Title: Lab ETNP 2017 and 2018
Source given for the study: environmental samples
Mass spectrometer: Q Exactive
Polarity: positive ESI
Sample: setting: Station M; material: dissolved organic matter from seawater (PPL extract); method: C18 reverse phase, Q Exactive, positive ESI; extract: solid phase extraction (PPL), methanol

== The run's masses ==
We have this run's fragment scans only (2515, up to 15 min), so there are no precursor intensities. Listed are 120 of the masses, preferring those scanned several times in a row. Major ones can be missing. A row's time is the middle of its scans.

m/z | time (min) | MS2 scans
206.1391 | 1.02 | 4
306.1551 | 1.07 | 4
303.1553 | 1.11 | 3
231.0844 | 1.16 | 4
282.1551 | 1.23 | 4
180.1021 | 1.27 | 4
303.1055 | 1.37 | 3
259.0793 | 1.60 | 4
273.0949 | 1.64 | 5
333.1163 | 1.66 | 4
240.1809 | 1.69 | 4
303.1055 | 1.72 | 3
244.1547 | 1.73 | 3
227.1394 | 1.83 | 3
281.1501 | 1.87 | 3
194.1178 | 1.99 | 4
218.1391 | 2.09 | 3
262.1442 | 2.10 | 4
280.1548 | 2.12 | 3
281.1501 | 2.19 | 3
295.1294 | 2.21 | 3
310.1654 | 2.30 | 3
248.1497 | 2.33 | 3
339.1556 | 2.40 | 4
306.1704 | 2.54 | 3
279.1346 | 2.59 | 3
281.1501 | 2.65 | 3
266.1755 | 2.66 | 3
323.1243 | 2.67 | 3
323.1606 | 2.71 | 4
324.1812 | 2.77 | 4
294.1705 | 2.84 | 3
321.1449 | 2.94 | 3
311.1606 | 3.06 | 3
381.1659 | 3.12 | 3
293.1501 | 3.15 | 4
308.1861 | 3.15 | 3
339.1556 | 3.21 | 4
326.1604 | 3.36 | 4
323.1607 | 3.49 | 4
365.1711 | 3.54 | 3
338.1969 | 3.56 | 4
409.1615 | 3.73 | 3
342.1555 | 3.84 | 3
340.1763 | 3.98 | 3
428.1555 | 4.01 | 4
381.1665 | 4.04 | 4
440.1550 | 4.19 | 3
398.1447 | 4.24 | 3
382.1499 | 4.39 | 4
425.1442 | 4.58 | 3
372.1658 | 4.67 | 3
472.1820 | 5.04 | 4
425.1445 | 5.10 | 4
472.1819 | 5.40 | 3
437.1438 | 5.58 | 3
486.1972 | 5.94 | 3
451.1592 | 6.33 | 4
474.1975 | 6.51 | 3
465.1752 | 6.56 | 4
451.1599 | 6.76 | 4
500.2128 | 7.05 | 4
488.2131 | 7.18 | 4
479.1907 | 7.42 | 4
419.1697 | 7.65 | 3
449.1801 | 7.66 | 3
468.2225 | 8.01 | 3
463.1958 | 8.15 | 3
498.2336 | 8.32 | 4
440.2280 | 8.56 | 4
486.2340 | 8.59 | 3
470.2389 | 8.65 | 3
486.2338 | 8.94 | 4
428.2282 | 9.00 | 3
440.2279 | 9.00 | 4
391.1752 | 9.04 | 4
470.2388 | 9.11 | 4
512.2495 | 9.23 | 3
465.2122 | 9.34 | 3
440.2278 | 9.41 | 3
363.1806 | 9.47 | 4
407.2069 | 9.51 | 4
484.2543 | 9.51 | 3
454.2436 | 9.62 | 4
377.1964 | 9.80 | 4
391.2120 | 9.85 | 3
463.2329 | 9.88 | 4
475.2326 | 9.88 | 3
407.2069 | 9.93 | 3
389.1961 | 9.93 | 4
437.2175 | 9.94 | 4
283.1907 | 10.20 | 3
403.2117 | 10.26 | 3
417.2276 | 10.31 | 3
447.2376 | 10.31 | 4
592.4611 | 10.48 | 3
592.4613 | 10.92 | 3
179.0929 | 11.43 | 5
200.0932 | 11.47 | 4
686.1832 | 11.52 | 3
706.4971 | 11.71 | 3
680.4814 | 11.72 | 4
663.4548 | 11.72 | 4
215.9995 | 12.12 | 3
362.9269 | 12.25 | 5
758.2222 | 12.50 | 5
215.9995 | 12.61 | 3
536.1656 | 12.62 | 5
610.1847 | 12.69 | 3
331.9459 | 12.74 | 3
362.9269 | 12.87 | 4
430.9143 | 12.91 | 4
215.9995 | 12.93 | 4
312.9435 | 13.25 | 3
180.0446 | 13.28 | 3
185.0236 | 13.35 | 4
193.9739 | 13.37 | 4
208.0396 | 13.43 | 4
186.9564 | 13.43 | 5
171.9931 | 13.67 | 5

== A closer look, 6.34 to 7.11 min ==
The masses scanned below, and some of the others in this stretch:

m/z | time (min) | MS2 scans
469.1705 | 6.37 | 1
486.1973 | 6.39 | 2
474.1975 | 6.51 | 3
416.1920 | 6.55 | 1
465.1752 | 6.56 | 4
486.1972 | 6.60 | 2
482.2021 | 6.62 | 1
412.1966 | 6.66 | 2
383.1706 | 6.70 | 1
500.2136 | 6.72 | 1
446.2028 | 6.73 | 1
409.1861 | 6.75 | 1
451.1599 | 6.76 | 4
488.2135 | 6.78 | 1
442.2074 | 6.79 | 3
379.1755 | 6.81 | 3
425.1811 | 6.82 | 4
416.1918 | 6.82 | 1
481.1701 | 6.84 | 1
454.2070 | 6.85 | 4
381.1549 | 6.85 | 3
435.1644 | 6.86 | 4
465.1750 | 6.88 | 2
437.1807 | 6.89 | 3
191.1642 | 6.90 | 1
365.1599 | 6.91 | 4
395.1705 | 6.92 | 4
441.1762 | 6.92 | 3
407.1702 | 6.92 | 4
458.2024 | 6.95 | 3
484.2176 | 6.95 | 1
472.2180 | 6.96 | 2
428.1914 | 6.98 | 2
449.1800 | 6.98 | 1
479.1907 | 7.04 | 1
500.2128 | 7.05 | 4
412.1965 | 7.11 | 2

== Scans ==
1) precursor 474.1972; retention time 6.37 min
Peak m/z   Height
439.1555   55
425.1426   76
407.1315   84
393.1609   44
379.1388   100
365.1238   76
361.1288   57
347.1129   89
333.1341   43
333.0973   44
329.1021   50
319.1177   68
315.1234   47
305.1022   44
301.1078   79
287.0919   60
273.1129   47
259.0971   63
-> Ion C21H32NO11+, likely [M+NH4]+ of C21H28O11; structure open. Estimated probability 0.92.
Peak formulas, by exact mass:
- 259.0971 C15H15O4+
- 315.1234 C18H19O5+
- 329.1021 C18H17O6+
- 333.1341 C18H21O6+
- 347.1129 C18H19O7+
- 361.1288 C19H21O7+
- 365.1238 C18H21O8+
- 379.1388 C19H23O8+

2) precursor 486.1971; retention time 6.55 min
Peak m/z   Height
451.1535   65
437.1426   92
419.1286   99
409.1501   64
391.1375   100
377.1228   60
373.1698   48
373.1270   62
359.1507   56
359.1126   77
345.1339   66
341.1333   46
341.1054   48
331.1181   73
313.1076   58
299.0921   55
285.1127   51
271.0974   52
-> Composition C22H32NO11+; not identified further.

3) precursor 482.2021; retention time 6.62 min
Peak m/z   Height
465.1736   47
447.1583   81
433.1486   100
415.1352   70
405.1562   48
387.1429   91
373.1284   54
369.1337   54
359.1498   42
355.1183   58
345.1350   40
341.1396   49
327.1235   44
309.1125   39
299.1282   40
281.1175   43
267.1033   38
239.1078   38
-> Ion C23H32NO10+, likely [M+NH4]+ of C23H28O10; structure open. Estimated probability 0.91.
Peak formulas, by exact mass:
- 239.1078 C16H15O2+
- 299.1282 C18H19O4+
- 341.1396 C20H21O5+
- 345.1350 C19H21O6+
- 355.1183 C20H19O6+
- 359.1498 C20H23O6+
- 369.1337 C21H21O6+
- 373.1284 C20H21O7+
- 405.1562 C21H25O8+ loss of C2H7NO2
- 433.1486 C22H25O9+

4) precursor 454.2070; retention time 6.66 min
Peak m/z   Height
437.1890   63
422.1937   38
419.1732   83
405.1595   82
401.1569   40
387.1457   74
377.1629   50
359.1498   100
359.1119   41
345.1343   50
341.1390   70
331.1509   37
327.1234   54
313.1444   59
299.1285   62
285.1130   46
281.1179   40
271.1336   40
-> Composition C22H32NO9+; not identified further. This scan alone may not settle the call.

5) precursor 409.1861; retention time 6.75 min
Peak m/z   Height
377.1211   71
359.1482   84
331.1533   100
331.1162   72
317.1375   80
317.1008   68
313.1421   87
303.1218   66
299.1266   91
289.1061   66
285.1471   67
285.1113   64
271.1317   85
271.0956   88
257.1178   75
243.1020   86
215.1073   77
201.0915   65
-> Composition C21H29O8+; not identified further. This scan alone may not settle the call.

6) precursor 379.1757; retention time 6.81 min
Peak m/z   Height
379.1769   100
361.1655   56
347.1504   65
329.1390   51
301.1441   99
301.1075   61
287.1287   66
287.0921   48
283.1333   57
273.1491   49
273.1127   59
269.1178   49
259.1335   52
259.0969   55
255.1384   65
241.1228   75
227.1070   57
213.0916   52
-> Composition C20H27O7+; not identified further. Estimated probability 1.00.
Peak formulas, by exact mass:
- 213.0916 C14H13O2+
- 227.1070 C15H15O2+
- 241.1228 C16H17O2+
- 255.1384 C17H19O2+
- 259.0969 C15H15O4+
- 259.1335 C16H19O3+
- 269.1178 C17H17O3+
- 273.1127 C16H17O4+
- 273.1491 C17H21O3+
- 283.1333 C18H19O3+
- 287.1287 C17H19O4+ loss of C3H8O3
- 301.1075 C17H17O5+
- 301.1441 C18H21O4+ loss of C2H6O3
- 329.1390 C19H21O5+
- 347.1504 C19H23O6+ loss of CH4O
- 361.1655 C20H25O6+ loss of H2O
- 379.1769 C20H27O7+ precursor

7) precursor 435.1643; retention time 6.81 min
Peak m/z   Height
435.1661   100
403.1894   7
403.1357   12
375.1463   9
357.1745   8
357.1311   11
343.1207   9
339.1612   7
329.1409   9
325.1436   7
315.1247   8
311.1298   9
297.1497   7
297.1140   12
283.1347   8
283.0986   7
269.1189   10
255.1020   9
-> Ion C22H27O9+, likely [M+H]+ of C22H26O9; structure open.

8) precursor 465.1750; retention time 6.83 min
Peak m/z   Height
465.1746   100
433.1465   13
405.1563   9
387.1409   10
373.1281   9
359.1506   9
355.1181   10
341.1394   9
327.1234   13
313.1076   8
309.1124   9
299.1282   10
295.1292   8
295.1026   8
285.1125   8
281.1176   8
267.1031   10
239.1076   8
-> Ion formula probably C23H29O10+. This scan alone may not settle the call. Estimated probability 0.77.
Peak formulas, by exact mass:
- 239.1076 C16H15O2+
- 281.1176 C18H17O3+
- 285.1125 C17H17O4+
- 295.1026 C11H19O9+
- 299.1282 C18H19O4+
- 313.1076 C18H17O5+
- 327.1234 C19H19O5+
- 341.1394 C20H21O5+
- 355.1181 C20H19O6+
- 359.1506 C20H23O6+
- 373.1281 C20H21O7+ loss of C3H8O3
- 405.1563 C21H25O8+ loss of C2H4O2
- 465.1746 C23H29O10+ precursor

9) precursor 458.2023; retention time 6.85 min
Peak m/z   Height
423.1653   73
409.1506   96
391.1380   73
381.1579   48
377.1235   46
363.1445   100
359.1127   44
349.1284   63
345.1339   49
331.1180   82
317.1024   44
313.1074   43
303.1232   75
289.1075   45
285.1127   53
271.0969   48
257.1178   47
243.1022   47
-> Ion C21H32NO10+, likely [M+NH4]+ of C21H28O10; structure open. Estimated probability 0.97.
Peak formulas, by exact mass:
- 243.1022 C15H15O3+
- 313.1074 C18H17O5+
- 331.1180 C18H19O6+
- 345.1339 C19H21O6+
- 349.1284 C18H21O7+
- 359.1127 C19H19O7+
- 363.1445 C19H23O7+
- 377.1235 C19H21O8+
- 391.1380 C20H23O8+
- 409.1506 C20H25O9+
- 423.1653 C21H27O9+ loss of H2O + NH3

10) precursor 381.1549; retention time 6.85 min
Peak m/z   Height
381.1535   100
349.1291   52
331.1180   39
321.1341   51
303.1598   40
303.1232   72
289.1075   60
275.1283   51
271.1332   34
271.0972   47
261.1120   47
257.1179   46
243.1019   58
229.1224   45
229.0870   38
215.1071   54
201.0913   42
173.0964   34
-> Composition C19H25O8+; not identified further. Estimated probability 1.00.
Peak formulas, by exact mass:
- 173.0964 C12H13O+
- 201.0913 C13H13O2+
- 215.1071 C14H15O2+
- 229.0870 C14H13O3+
- 229.1224 C15H17O2+
- 243.1019 C15H15O3+
- 257.1179 C16H17O3+
- 261.1120 C15H17O4+
- 271.0972 C16H15O4+
- 271.1332 C17H19O3+
- 275.1283 C16H19O4+
- 289.1075 C16H17O5+ loss of C3H8O3
- 303.1232 C17H19O5+ loss of C2H6O3
- 303.1598 C18H23O4+ loss of CH2O4
- 321.1341 C17H21O6+ loss of C2H4O2
- 331.1180 C18H19O6+
- 349.1291 C18H21O7+ loss of CH4O
- 381.1535 C19H25O8+ precursor

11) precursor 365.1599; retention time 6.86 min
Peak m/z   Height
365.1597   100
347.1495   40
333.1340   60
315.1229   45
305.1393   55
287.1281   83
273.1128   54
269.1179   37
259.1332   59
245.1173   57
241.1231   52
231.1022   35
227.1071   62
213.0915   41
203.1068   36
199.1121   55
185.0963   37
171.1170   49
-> Composition C19H25O7+; not identified further. Estimated probability 1.00.
Peak formulas, by exact mass:
- 171.1170 C13H15+
- 185.0963 C13H13O+
- 199.1121 C14H15O+
- 203.1068 C13H15O2+
- 213.0915 C14H13O2+
- 227.1071 C15H15O2+
- 231.1022 C14H15O3+
- 241.1231 C16H17O2+
- 245.1173 C15H17O3+
- 259.1332 C16H19O3+
- 269.1179 C17H17O3+
- 273.1128 C16H17O4+ loss of C3H8O3
- 287.1281 C17H19O4+ loss of C2H6O3
- 305.1393 C17H21O5+ loss of C2H4O2
- 315.1229 C18H19O5+
- 333.1340 C18H21O6+ loss of CH4O
- 347.1495 C19H23O6+ loss of H2O
- 365.1597 C19H25O7+ precursor

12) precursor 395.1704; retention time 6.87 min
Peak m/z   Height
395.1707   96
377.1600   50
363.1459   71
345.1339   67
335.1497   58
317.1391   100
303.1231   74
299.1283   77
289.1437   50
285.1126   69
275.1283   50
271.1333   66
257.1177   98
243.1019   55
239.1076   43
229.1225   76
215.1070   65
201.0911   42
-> Composition C20H27O8+; not identified further. Estimated probability 1.00.
Peak formulas, by exact mass:
- 201.0911 C13H13O2+
- 215.1070 C14H15O2+
- 229.1225 C15H17O2+
- 243.1019 C15H15O3+
- 257.1177 C16H17O3+
- 271.1333 C17H19O3+
- 275.1283 C16H19O4+
- 285.1126 C17H17O4+
- 289.1437 C17H21O4+
- 299.1283 C18H19O4+
- 303.1231 C17H19O5+ loss of C3H8O3
- 317.1391 C18H21O5+ loss of C2H6O3
- 335.1497 C18H23O6+ loss of C2H4O2
- 345.1339 C19H21O6+
- 363.1459 C19H23O7+ loss of CH4O
- 377.1600 C20H25O7+ loss of H2O
- 395.1707 C20H27O8+ precursor

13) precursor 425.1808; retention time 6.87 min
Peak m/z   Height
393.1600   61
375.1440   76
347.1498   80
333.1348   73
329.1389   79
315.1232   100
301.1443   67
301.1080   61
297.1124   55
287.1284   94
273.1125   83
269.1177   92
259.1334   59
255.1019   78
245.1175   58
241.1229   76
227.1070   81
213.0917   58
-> Composition C21H29O9+; not identified further. Estimated probability 1.00.
Peak formulas, by exact mass:
- 213.0917 C14H13O2+
- 227.1070 C15H15O2+
- 241.1229 C16H17O2+
- 245.1175 C15H17O3+
- 259.1334 C16H19O3+
- 273.1125 C16H17O4+
- 287.1284 C17H19O4+
- 297.1124 C18H17O4+
- 301.1443 C18H21O4+
- 315.1232 C18H19O5+
- 329.1389 C19H21O5+
- 333.1348 C18H21O6+ loss of C3H8O3
- 347.1498 C19H23O6+ loss of C2H6O3
- 375.1440 C20H23O7+

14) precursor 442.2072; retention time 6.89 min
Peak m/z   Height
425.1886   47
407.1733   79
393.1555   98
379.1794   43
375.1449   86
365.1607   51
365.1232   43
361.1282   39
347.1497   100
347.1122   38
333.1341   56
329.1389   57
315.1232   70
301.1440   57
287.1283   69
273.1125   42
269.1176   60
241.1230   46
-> Ion C21H32NO9+, likely [M+NH4]+ of C21H28O9; structure open. Estimated probability 0.98.
Peak formulas, by exact mass:
- 241.1230 C16H17O2+
- 301.1440 C18H21O4+
- 315.1232 C18H19O5+
- 329.1389 C19H21O5+
- 333.1341 C18H21O6+
- 347.1122 C18H19O7+
- 347.1497 C19H23O6+
- 361.1282 C19H21O7+
- 365.1232 C18H21O8+
- 365.1607 C19H25O7+ loss of C2H7NO2
- 375.1449 C20H23O7+
- 393.1555 C20H25O8+

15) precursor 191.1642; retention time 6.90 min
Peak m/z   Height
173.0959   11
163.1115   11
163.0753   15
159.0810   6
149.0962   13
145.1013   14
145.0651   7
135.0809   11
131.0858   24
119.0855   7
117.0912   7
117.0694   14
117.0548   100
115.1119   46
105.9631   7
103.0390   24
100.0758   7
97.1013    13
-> Ion formula probably C10H23O3+. Some main peaks are unassigned, so the spectrum may be mixed.

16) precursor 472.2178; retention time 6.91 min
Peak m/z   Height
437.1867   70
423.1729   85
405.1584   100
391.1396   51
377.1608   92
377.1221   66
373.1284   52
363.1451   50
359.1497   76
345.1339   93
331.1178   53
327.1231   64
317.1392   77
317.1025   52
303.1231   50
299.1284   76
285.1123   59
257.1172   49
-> Composition C22H34NO10+; not identified further.

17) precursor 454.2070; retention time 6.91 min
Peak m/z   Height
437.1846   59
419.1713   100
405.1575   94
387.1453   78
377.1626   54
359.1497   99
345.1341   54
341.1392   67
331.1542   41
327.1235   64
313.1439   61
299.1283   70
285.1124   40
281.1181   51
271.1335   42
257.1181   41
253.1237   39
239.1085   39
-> Ion C22H32NO9+, likely [M+NH4]+ of C22H28O9; structure open. Estimated probability 0.96.
Peak formulas, by exact mass:
- 257.1181 C16H17O3+
- 271.1335 C17H19O3+
- 313.1439 C19H21O4+
- 327.1235 C19H19O5+
- 331.1542 C19H23O5+
- 341.1392 C20H21O5+
- 345.1341 C19H21O6+
- 359.1497 C20H23O6+
- 387.1453 C21H23O7+
- 419.1713 C22H27O8+ loss of H2O + NH3

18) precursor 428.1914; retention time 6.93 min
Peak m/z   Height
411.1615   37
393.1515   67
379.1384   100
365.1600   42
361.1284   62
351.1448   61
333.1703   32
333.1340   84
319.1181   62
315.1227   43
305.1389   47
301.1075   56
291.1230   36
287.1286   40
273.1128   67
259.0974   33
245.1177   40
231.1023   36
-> Ion C20H30NO9+, likely [M+NH4]+ of C20H26O9; structure open. Estimated probability 0.98.
Peak formulas, by exact mass:
- 231.1023 C14H15O3+
- 245.1177 C15H17O3+
- 287.1286 C17H19O4+
- 291.1230 C16H19O5+
- 301.1075 C17H17O5+
- 305.1389 C17H21O5+
- 315.1227 C18H19O5+
- 319.1181 C17H19O6+
- 333.1340 C18H21O6+
- 333.1703 C19H25O5+ loss of CH5NO4
- 351.1448 C18H23O7+ loss of C2H7NO2
- 361.1284 C19H21O7+
- 365.1600 C19H25O7+ loss of CH5NO2
- 379.1384 C19H23O8+

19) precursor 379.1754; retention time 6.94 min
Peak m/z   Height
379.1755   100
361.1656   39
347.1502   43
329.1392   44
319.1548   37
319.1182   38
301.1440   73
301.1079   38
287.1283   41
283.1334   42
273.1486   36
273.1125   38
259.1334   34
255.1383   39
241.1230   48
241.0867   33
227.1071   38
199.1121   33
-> Composition C20H27O7+; not identified further. Estimated probability 1.00.
Peak formulas, by exact mass:
- 199.1121 C14H15O+
- 227.1071 C15H15O2+
- 241.1230 C16H17O2+
- 255.1383 C17H19O2+
- 259.1334 C16H19O3+
- 273.1125 C16H17O4+
- 273.1486 C17H21O3+
- 283.1334 C18H19O3+
- 287.1283 C17H19O4+ loss of C3H8O3
- 301.1079 C17H17O5+
- 301.1440 C18H21O4+ loss of C2H6O3
- 319.1182 C17H19O6+ loss of C3H8O
- 319.1548 C18H23O5+ loss of C2H4O2
- 329.1392 C19H21O5+
- 347.1502 C19H23O6+ loss of CH4O
- 361.1656 C20H25O6+ loss of H2O
- 379.1755 C20H27O7+ precursor

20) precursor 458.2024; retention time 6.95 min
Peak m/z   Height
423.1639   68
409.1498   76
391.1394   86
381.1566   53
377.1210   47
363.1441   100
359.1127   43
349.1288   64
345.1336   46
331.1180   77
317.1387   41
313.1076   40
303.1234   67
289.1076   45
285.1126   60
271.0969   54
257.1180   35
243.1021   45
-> Ion C21H32NO10+, likely [M+NH4]+ of C21H28O10; structure open. Estimated probability 0.96.
Peak formulas, by exact mass:
- 243.1021 C15H15O3+
- 313.1076 C18H17O5+
- 317.1387 C18H21O5+
- 331.1180 C18H19O6+
- 345.1336 C19H21O6+
- 349.1288 C18H21O7+
- 359.1127 C19H19O7+
- 363.1441 C19H23O7+
- 391.1394 C20H23O8+
- 409.1498 C20H25O9+

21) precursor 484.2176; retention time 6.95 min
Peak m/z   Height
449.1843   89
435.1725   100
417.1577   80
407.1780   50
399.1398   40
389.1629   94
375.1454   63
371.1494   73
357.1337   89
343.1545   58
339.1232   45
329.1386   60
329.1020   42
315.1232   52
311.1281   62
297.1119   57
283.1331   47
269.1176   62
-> Composition C23H34NO10+; not identified further.

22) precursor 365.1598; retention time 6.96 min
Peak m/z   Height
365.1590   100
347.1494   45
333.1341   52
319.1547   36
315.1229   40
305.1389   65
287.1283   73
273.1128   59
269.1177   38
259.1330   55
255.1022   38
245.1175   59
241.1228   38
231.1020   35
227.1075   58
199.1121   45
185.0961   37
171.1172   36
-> Composition C19H25O7+; not identified further. Estimated probability 1.00.
Peak formulas, by exact mass:
- 171.1172 C13H15+
- 185.0961 C13H13O+
- 199.1121 C14H15O+
- 227.1075 C15H15O2+
- 231.1020 C14H15O3+
- 241.1228 C16H17O2+
- 245.1175 C15H17O3+
- 255.1022 C16H15O3+
- 259.1330 C16H19O3+
- 269.1177 C17H17O3+
- 273.1128 C16H17O4+ loss of C3H8O3
- 287.1283 C17H19O4+ loss of C2H6O3
- 305.1389 C17H21O5+ loss of C2H4O2
- 315.1229 C18H19O5+
- 319.1547 C18H23O5+ loss of CH2O2
- 333.1341 C18H21O6+ loss of CH4O
- 347.1494 C19H23O6+ loss of H2O
- 365.1590 C19H25O7+ precursor

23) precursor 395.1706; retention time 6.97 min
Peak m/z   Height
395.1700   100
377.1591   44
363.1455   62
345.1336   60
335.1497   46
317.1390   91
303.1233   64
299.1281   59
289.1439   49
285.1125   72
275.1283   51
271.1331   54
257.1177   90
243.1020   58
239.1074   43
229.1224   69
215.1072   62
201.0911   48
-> Composition C20H27O8+; not identified further. Estimated probability 1.00.
Peak formulas, by exact mass:
- 201.0911 C13H13O2+
- 215.1072 C14H15O2+
- 229.1224 C15H17O2+
- 243.1020 C15H15O3+
- 257.1177 C16H17O3+
- 271.1331 C17H19O3+
- 275.1283 C16H19O4+
- 285.1125 C17H17O4+
- 289.1439 C17H21O4+
- 299.1281 C18H19O4+
- 303.1233 C17H19O5+ loss of C3H8O3
- 317.1390 C18H21O5+ loss of C2H6O3
- 335.1497 C18H23O6+ loss of C2H4O2
- 345.1336 C19H21O6+
- 363.1455 C19H23O7+ loss of CH4O
- 377.1591 C20H25O7+ loss of H2O
- 395.1700 C20H27O8+ precursor

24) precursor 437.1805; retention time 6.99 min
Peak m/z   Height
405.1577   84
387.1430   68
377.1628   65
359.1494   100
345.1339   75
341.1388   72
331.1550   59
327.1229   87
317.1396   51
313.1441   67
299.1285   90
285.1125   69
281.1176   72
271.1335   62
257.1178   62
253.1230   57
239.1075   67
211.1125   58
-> Composition C22H29O9+; not identified further. Estimated probability 0.99.
Peak formulas, by exact mass:
- 211.1125 C15H15O+
- 239.1075 C16H15O2+
- 253.1230 C17H17O2+
- 257.1178 C16H17O3+
- 271.1335 C17H19O3+
- 285.1125 C17H17O4+
- 299.1285 C18H19O4+
- 313.1441 C19H21O4+
- 317.1396 C18H21O5+
- 327.1229 C19H19O5+
- 331.1550 C19H23O5+
- 341.1388 C20H21O5+
- 345.1339 C19H21O6+ loss of C3H8O3
- 359.1494 C20H23O6+ loss of C2H6O3
- 387.1430 C21H23O7+

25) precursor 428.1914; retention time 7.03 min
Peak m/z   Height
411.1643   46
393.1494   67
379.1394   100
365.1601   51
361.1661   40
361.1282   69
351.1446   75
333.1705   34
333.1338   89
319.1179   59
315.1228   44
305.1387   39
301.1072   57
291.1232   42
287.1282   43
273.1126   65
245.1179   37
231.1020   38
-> Ion C20H30NO9+, likely [M+NH4]+ of C20H26O9; structure open. Estimated probability 0.98.
Peak formulas, by exact mass:
- 231.1020 C14H15O3+
- 245.1179 C15H17O3+
- 287.1282 C17H19O4+
- 291.1232 C16H19O5+
- 301.1072 C17H17O5+
- 305.1387 C17H21O5+
- 315.1228 C18H19O5+
- 319.1179 C17H19O6+
- 333.1338 C18H21O6+
- 333.1705 C19H25O5+ loss of CH5NO4
- 351.1446 C18H23O7+ loss of C2H7NO2
- 361.1282 C19H21O7+
- 365.1601 C19H25O7+ loss of CH5NO2
- 379.1394 C19H23O8+
- 411.1643 C20H27O9+ loss of NH3

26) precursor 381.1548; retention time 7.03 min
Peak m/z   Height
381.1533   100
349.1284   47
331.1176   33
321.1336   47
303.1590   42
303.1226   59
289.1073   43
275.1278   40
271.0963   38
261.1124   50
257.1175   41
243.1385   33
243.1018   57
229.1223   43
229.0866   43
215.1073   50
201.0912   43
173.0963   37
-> Composition C19H25O8+; not identified further. Estimated probability 1.00.
Peak formulas, by exact mass:
- 173.0963 C12H13O+
- 201.0912 C13H13O2+
- 215.1073 C14H15O2+
- 229.0866 C14H13O3+
- 229.1223 C15H17O2+
- 243.1018 C15H15O3+
- 243.1385 C16H19O2+
- 257.1175 C16H17O3+
- 261.1124 C15H17O4+
- 271.0963 C16H15O4+
- 275.1278 C16H19O4+
- 289.1073 C16H17O5+ loss of C3H8O3
- 303.1226 C17H19O5+ loss of C2H6O3
- 303.1590 C18H23O4+ loss of CH2O4
- 321.1336 C17H21O6+ loss of C2H4O2
- 331.1176 C18H19O6+
- 349.1284 C18H21O7+ loss of CH4O
- 381.1533 C19H25O8+ precursor

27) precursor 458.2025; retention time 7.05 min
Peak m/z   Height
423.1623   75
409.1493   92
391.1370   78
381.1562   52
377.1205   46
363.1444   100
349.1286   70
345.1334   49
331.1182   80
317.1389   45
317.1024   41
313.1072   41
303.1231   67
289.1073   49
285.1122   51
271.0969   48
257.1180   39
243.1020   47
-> Ion C21H32NO10+, likely [M+NH4]+ of C21H28O10; structure open. Estimated probability 0.96.
Peak formulas, by exact mass:
- 243.1020 C15H15O3+
- 313.1072 C18H17O5+
- 317.1389 C18H21O5+
- 331.1182 C18H19O6+
- 345.1334 C19H21O6+
- 349.1286 C18H21O7+
- 363.1444 C19H23O7+
- 381.1562 C19H25O8+ loss of C2H7NO2
- 409.1493 C20H25O9+

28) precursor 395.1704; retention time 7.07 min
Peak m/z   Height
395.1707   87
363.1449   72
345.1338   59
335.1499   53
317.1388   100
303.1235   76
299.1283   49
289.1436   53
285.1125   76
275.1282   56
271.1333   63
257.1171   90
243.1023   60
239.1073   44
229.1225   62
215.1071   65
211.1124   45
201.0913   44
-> Composition C20H27O8+; not identified further. Estimated probability 1.00.
Peak formulas, by exact mass:
- 201.0913 C13H13O2+
- 211.1124 C15H15O+
- 215.1071 C14H15O2+
- 229.1225 C15H17O2+
- 243.1023 C15H15O3+
- 257.1171 C16H17O3+
- 271.1333 C17H19O3+
- 275.1282 C16H19O4+
- 285.1125 C17H17O4+
- 289.1436 C17H21O4+
- 299.1283 C18H19O4+
- 303.1235 C17H19O5+ loss of C3H8O3
- 317.1388 C18H21O5+ loss of C2H6O3
- 335.1499 C18H23O6+ loss of C2H4O2
- 345.1338 C19H21O6+
- 363.1449 C19H23O7+ loss of CH4O
- 395.1707 C20H27O8+ precursor

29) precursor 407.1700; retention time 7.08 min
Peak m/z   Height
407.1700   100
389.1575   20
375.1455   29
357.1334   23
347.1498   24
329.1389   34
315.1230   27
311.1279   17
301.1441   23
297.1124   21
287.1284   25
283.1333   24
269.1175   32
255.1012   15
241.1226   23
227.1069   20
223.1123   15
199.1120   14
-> Composition C21H27O8+; not identified further. Estimated probability 1.00.
Peak formulas, by exact mass:
- 199.1120 C14H15O+
- 223.1123 C16H15O+
- 227.1069 C15H15O2+
- 241.1226 C16H17O2+
- 255.1012 C16H15O3+
- 269.1175 C17H17O3+
- 283.1333 C18H19O3+
- 287.1284 C17H19O4+
- 297.1124 C18H17O4+
- 301.1441 C18H21O4+
- 311.1279 C19H19O4+
- 315.1230 C18H19O5+ loss of C3H8O3
- 329.1389 C19H21O5+ loss of C2H6O3
- 347.1498 C19H23O6+ loss of C2H4O2
- 357.1334 C20H21O6+
- 375.1455 C20H23O7+ loss of CH4O
- 407.1700 C21H27O8+ precursor

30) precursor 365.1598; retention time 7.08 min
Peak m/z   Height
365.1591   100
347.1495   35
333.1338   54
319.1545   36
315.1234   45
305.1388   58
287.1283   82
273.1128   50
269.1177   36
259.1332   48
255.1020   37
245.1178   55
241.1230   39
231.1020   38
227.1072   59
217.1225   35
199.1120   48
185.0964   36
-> Composition C19H25O7+; not identified further. Estimated probability 1.00.
Peak formulas, by exact mass:
- 185.0964 C13H13O+
- 199.1120 C14H15O+
- 217.1225 C14H17O2+
- 227.1072 C15H15O2+
- 231.1020 C14H15O3+
- 241.1230 C16H17O2+
- 245.1178 C15H17O3+
- 255.1020 C16H15O3+
- 259.1332 C16H19O3+
- 269.1177 C17H17O3+
- 273.1128 C16H17O4+ loss of C3H8O3
- 287.1283 C17H19O4+ loss of C2H6O3
- 305.1388 C17H21O5+ loss of C2H4O2
- 315.1234 C18H19O5+
- 319.1545 C18H23O5+ loss of CH2O2
- 333.1338 C18H21O6+ loss of CH4O
- 347.1495 C19H23O6+ loss of H2O
- 365.1591 C19H25O7+ precursor

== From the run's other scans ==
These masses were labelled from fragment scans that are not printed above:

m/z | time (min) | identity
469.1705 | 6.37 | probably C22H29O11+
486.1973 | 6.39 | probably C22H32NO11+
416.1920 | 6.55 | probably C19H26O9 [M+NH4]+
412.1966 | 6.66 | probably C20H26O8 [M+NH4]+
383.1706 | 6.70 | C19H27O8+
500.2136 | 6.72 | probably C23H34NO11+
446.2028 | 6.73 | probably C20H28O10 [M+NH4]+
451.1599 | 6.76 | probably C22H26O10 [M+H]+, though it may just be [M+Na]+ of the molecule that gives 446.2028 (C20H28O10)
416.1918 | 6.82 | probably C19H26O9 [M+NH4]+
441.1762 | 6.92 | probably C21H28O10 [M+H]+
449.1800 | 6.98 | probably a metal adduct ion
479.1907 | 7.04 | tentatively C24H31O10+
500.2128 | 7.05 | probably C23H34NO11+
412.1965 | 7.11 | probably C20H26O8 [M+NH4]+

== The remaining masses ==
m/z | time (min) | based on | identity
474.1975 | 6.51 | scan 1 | probably C21H28O11 [M+NH4]+
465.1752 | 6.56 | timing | probably [M+H]+ of the molecule that gives 482.2021 (C23H28O10)
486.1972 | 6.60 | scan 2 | probably C22H32NO11+
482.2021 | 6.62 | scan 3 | probably C23H28O10 [M+NH4]+
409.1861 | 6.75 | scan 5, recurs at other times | probably C21H29O8+ (perhaps background, or a peak's tail)
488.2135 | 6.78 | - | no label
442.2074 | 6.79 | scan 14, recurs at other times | probably C21H28O9 [M+NH4]+ (perhaps background, or a peak's tail)
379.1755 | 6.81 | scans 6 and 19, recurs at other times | C20H27O7+ (perhaps background, or a peak's tail)
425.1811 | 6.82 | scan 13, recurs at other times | C21H29O9+ (perhaps background, or a peak's tail)
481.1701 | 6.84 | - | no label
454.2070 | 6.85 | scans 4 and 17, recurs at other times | probably C22H28O9 [M+NH4]+ (perhaps background, or a peak's tail)
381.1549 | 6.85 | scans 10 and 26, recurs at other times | C19H25O8+ (perhaps background, or a peak's tail)
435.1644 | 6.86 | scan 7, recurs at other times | probably C22H26O9 [M+H]+ (perhaps background, or a peak's tail)
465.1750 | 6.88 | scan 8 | tentatively C23H29O10+
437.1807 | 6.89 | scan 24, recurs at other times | C22H29O9+ (perhaps background, or a peak's tail)
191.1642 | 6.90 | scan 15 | tentatively C10H23O3+ (the spectrum may be mixed)
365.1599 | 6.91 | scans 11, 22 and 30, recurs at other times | C19H25O7+ (perhaps background, or a peak's tail)
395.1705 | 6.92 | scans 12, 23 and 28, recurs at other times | C20H27O8+ (perhaps background, or a peak's tail)
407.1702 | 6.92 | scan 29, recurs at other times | C21H27O8+ (perhaps background, or a peak's tail)
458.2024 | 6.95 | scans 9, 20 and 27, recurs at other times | probably C21H28O10 [M+NH4]+ (perhaps background, or a peak's tail)
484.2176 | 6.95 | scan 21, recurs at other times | probably C23H34NO10+ (perhaps background, or a peak's tail)
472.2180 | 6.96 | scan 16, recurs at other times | probably C22H34NO10+ (perhaps background, or a peak's tail)
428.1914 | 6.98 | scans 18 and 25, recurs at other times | probably C20H26O9 [M+NH4]+ (perhaps background, or a peak's tail)

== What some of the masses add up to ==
- At 6.62 min, 2 masses probably come from one molecule, C23H28O10: 482.2021 [M+NH4]+ and 465.1752 [M+H]+.